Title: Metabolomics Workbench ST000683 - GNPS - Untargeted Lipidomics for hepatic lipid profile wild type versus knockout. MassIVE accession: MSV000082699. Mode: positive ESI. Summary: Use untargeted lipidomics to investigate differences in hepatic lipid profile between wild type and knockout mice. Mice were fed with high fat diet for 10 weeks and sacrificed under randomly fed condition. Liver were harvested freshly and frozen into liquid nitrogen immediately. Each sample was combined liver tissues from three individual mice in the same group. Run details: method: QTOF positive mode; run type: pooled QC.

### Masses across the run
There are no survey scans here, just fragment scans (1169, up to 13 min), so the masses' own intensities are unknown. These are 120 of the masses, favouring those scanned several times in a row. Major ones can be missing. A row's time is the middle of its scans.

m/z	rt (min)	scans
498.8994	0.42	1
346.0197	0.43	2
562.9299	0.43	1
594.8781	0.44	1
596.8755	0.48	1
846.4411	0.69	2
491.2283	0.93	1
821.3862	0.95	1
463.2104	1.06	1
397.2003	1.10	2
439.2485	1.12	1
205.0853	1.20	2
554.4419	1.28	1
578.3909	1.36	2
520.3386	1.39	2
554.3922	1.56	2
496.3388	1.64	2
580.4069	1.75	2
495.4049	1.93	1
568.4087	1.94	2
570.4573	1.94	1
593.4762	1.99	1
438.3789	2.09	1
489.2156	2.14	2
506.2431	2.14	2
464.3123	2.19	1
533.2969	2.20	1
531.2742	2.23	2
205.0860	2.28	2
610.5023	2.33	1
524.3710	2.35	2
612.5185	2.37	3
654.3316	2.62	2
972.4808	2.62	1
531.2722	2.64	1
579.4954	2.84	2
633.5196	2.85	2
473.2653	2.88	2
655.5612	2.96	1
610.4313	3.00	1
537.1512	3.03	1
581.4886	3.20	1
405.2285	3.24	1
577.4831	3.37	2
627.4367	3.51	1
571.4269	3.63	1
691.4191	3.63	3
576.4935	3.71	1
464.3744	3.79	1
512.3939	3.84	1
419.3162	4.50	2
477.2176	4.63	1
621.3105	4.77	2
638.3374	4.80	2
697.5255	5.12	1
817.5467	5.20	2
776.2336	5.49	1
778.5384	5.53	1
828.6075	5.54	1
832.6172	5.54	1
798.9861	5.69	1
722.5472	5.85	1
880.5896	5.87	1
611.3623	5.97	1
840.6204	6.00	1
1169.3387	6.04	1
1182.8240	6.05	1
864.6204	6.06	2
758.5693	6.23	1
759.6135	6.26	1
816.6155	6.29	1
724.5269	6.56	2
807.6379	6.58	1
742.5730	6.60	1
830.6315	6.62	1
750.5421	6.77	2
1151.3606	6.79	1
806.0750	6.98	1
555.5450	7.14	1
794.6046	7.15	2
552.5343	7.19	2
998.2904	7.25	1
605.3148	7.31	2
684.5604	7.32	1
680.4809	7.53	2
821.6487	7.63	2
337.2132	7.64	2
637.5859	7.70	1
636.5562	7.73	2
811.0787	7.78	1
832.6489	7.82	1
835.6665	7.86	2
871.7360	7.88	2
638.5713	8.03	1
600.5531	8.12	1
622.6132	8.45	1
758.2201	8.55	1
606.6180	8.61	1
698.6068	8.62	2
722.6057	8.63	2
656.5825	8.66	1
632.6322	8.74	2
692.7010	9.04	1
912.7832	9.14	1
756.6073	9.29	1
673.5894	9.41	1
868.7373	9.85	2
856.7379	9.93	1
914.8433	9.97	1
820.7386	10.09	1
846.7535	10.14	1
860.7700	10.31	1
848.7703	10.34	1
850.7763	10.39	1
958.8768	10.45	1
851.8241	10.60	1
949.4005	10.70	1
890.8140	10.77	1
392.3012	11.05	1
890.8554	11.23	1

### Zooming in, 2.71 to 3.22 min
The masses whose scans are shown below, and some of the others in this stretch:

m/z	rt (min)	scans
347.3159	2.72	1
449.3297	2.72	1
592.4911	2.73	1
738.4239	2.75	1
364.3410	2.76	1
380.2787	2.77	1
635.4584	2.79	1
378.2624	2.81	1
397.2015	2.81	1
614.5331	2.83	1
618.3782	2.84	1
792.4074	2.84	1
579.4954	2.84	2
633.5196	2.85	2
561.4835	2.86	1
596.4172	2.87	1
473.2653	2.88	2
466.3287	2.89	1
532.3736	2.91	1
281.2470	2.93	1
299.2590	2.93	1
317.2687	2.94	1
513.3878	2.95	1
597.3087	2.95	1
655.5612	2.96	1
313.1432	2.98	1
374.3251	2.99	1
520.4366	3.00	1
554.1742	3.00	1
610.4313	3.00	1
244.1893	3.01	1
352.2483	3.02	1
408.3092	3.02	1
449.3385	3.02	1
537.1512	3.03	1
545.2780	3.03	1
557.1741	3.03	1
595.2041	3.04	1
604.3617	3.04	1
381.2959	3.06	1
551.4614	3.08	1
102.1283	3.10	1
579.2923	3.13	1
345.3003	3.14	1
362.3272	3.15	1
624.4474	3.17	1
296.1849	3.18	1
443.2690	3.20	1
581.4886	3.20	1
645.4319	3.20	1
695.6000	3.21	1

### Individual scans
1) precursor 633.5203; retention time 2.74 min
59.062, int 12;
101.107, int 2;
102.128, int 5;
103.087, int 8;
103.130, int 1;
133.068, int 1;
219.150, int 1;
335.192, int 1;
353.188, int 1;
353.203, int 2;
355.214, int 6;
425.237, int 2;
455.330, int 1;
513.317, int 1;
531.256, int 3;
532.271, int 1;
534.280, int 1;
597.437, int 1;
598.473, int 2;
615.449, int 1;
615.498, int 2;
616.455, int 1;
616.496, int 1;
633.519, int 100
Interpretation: Composition C38H69N2O5+; not identified further. This ion alone may not settle the call.

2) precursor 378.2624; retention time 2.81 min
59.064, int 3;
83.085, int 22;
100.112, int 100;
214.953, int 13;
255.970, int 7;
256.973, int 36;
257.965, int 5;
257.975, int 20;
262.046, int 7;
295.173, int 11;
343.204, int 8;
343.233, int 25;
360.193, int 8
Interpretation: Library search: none. Formula: undetermined. Low-mass fragments fit 100.112 C6H14N+, 83.085 C6H11+.

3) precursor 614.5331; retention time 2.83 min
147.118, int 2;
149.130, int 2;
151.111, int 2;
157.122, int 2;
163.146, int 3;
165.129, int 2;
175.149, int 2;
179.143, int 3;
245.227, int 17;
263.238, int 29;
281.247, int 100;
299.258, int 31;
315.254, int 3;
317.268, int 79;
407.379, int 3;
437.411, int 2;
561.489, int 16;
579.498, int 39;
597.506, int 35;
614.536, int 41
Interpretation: Likely formula C36H68O6 ([M+NH4]+, ion C36H72NO6+). Estimated probability 0.91.
Fragment ions: 614.536 precursor; 597.506 C36H69O6+ (NH3 lost); 579.498 C36H67O5+ (H2O + NH3 lost); 561.489 C36H65O4+ (2 H2O + NH3 lost); 317.268 C18H37O4+; 299.258 C18H35O3+; 281.247 C18H33O2+; 245.227 C18H29+

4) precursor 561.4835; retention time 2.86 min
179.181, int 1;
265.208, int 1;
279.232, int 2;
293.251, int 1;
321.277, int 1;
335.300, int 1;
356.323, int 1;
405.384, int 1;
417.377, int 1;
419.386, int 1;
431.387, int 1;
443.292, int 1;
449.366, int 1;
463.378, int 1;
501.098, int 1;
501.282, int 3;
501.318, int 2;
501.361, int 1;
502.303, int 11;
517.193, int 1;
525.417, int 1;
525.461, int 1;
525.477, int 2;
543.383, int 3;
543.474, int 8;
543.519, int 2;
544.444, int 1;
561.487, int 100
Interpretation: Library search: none. Formula: undetermined. Losses from the precursor: H2O to 543.474.

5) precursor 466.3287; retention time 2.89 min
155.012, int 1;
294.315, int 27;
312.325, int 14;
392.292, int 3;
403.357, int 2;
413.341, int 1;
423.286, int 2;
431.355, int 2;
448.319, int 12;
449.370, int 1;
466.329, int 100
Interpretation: Likely formula C23H48NO6P ([M+H]+, ion C23H49NO6P+). Estimated probability 0.98. Class: Glycerophospholipids.
Fragment ions: 466.329 precursor; 448.319 C23H47NO5P+ (H2O lost); 423.286 C21H44O6P+ (C2H5N lost); 392.292 C20H43NO4P+ (C3H6O2 lost); 312.325 C20H42NO+; 294.315 C20H40N+

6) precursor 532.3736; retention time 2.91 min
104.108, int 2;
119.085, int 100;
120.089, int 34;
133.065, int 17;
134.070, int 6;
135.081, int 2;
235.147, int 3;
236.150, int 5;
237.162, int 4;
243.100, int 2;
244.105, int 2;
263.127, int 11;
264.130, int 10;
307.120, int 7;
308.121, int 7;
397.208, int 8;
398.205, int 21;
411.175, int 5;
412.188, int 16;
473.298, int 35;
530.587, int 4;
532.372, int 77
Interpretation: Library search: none. Formula: undetermined. Losses from the precursor: C3H9N to 473.298. Low-mass fragments fit 119.085 C9H11+.

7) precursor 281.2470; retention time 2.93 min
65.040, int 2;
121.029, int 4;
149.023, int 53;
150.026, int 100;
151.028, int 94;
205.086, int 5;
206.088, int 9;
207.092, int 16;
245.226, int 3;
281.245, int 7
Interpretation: Tentative composition C18H33O2+. This ion alone may not settle the call. Much of the strong signal is not assigned to this ion.

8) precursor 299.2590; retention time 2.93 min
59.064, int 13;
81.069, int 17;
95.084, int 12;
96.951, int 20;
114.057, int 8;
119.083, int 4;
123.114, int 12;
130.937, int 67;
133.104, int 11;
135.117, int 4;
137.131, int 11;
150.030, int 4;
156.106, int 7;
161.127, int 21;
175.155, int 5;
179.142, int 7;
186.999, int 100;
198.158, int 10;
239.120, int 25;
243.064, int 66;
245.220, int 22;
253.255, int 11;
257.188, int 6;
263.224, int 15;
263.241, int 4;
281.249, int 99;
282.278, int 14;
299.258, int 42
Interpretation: Composition C18H35O3+; not identified further. This scan alone may not settle the call. Much of the strong signal is not assigned to this ion.

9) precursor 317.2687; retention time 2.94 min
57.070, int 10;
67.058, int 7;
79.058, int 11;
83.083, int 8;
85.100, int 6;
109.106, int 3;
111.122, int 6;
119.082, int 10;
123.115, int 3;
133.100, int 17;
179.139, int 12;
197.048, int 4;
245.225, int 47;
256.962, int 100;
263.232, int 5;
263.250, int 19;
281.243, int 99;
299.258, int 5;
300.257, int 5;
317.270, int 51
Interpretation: Composition C18H37O4+; not identified further.

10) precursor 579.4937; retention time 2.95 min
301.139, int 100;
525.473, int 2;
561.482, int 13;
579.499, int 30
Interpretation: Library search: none. Tentative formulas, best first: C31H67N2O7+ 0.79. The first would be C31H66N2O7 as [M+H]+. Losses from the precursor: H2O to 561.482.

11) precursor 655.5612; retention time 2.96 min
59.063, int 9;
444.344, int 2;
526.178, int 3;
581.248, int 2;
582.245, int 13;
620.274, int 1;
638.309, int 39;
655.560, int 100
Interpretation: Tentative composition C38H75N2O6+. This ion alone may not settle the call.

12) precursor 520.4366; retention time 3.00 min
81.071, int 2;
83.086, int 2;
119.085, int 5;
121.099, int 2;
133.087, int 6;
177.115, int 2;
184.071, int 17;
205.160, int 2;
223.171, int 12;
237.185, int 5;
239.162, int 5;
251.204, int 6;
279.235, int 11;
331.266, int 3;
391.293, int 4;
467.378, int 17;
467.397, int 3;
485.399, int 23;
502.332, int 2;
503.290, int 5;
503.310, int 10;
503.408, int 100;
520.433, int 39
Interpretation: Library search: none. Tentative formulas, best first: C32H58NO4+ 0.84. The first would be C32H54O4 as [M+NH4]+. Assuming C32H58NO4+: assigned product ions: 503.408 C32H55O4+, 485.399 C32H53O3+, 237.185 C15H25O2+, 119.085 C9H11+. Losses from the precursor: H2O + NH3 to 485.399.

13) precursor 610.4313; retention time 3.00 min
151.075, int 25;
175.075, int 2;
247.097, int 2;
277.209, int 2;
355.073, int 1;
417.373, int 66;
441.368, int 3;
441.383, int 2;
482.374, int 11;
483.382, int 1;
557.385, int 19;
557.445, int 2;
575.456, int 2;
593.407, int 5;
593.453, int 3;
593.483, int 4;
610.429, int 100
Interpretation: Likely formula C34H56O8 ([M+NH4]+, ion C34H60NO8+). Estimated probability 0.98. Class: Prenol lipids.
Structure candidates for C34H56O8 [M+NH4]+, most likely first: 0.19 Cc1c(OC2OC(C(=O)O)C(O)C(O)C2O)cc2c(c1C)OC(C)(CCCC(C)CCCC(C)CCCC(C)C)CC2 (in silico); 0.81 something else
Fragment ions: 610.429 precursor; 593.407 C34H57O8+ (NH3 lost); 557.385 C34H53O6+ (2 H2O + NH3 lost); 482.374 C32H50O3+•; 417.373 C28H49O2+; 151.075 C9H11O2+

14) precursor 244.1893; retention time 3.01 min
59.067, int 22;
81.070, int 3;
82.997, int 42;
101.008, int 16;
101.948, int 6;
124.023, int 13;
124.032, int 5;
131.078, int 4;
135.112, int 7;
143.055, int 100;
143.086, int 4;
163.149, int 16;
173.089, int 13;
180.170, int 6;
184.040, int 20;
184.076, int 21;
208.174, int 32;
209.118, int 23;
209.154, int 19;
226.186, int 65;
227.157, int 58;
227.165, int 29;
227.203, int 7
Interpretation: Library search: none. Formula: undetermined.

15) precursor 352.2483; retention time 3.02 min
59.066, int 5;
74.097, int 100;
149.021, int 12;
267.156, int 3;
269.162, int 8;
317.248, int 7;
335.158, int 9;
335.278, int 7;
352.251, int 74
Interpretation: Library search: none. Tentative formulas, best first: C20H34NO4+ 0.57. Low-mass fragments fit 74.097 C4H12N+.

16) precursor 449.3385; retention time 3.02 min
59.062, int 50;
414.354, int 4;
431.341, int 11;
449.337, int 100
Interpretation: Tentative composition C26H45N2O4+. This ion alone may not settle the call.

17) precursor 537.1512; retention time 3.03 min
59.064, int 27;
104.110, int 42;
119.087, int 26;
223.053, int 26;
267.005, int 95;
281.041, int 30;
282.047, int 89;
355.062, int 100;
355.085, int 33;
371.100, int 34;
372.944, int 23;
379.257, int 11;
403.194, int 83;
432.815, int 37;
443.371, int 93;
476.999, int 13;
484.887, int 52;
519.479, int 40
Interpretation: Likely siloxane background ion. This scan alone may not settle the call. Estimated probability 0.87.

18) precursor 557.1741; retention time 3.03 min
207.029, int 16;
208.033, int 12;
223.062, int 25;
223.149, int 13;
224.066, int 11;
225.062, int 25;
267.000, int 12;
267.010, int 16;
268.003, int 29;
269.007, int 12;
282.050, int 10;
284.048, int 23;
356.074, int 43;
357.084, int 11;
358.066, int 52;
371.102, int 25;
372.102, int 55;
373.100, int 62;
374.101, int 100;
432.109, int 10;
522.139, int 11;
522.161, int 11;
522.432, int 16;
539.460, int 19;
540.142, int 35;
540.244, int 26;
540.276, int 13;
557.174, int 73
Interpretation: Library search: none. Formula: undetermined. Losses from the precursor: H2O + NH3 to 522.139.

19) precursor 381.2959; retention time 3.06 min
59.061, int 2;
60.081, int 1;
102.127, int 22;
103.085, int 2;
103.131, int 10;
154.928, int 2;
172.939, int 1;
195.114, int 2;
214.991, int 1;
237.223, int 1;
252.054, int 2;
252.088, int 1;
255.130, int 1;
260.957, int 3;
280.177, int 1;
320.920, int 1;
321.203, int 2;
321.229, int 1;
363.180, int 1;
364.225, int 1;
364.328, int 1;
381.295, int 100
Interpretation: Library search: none. Formula: undetermined. Low-mass fragments fit 102.127 C6H16N+, 59.061 C2H7N2+.

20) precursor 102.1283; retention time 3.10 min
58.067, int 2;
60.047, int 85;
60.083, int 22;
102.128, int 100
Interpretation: Tentative composition C6H16N+.

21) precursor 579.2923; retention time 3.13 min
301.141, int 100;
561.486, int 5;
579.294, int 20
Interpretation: Composition C32H44NaO8+; not identified further. Estimated probability 0.96.
Fragment ions: 579.294 precursor; 301.141 C16H22NaO4+

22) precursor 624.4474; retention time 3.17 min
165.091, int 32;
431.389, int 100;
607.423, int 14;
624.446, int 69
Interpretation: Likely formula C35H58O8 ([M+NH4]+, ion C35H62NO8+). Estimated probability 1.00. Class: Prenol lipids.
Structure candidates for C35H58O8 [M+NH4]+, most likely first: 0.23 Cc1c(C)c2c(c(C)c1OC1OC(C(=O)O)C(O)C(O)C1O)CCC(C)(CCCC(C)CCCC(C)CCCC(C)C)O2 (in silico); 0.77 something else
Fragment ions: 624.446 precursor; 607.423 C35H59O8+ (NH3 lost); 431.389 C29H51O2+; 165.091 C10H13O2+

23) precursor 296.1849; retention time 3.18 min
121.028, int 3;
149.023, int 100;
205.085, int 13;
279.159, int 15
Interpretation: [M+NH4]+ of C16H22O4; probably Dibutyl phthalate, CCCCOC(=O)c1ccccc1C(=O)OCCCC or a near isomer. Estimated probability 0.90. Class: Benzene and substituted derivatives.
Structure candidates for C16H22O4 [M+NH4]+, most likely first: 0.45 Dibutyl phthalate, CCCCOC(=O)c1ccccc1C(=O)OCCCC; 0.03 Diisobutyl phthalate, CC(C)COC(=O)c1ccccc1C(=O)OCC(C)C; 0.52 something else
Fragment ions: 279.159 C16H23O4+ (NH3 lost); 149.023 C8H5O3+

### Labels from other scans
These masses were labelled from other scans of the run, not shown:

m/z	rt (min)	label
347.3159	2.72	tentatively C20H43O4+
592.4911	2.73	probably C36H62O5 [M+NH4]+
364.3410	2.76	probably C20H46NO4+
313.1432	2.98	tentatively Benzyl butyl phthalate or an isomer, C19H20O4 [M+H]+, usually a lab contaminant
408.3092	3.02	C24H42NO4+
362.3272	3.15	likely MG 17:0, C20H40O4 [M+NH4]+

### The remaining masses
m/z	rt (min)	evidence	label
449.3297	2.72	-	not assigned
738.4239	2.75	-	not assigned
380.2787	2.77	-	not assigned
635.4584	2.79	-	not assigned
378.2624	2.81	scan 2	not assigned
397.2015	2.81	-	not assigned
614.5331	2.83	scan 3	probably C36H68O6 [M+NH4]+
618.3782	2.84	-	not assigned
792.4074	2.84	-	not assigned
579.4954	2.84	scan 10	not assigned
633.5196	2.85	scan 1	probably C38H69N2O5+
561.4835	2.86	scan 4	not assigned
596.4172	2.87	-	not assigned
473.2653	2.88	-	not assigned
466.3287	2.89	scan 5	probably C23H48NO6P [M+H]+
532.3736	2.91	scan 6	not assigned
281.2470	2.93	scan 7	tentatively C18H33O2+ (the spectrum may be mixed)
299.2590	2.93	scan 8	probably C18H35O3+ (the spectrum may be mixed)
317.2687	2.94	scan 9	probably C18H37O4+
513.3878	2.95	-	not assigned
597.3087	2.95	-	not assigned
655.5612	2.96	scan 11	tentatively C38H75N2O6+
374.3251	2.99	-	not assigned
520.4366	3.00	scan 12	not assigned
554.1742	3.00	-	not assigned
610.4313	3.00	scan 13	probably C34H56O8 [M+NH4]+
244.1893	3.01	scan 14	not assigned
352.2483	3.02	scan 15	not assigned
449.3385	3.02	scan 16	tentatively C26H45N2O4+
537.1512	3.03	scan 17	probably a siloxane background ion
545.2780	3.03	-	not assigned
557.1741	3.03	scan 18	not assigned
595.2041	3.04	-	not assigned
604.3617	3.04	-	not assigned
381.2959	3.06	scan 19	not assigned
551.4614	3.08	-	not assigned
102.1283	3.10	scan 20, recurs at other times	tentatively C6H16N+ (perhaps background, or a peak's tail)
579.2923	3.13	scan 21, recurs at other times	C32H44NaO8+ (perhaps background, or a peak's tail)
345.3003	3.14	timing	probably [M+H]+ of the molecule that gives 362.3272 (likely MG 17:0)
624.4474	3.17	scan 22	probably C35H58O8 [M+NH4]+
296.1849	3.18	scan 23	likely Dibutyl phthalate or an isomer, C16H22O4 [M+NH4]+, usually a lab contaminant
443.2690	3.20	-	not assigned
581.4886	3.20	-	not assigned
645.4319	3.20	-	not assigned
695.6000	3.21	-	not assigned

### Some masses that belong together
- At 3.15 min, 2 masses probably come from one molecule, likely MG 17:0 (C20H40O4): 362.3272 [M+NH4]+ and 345.3003 [M+H]+.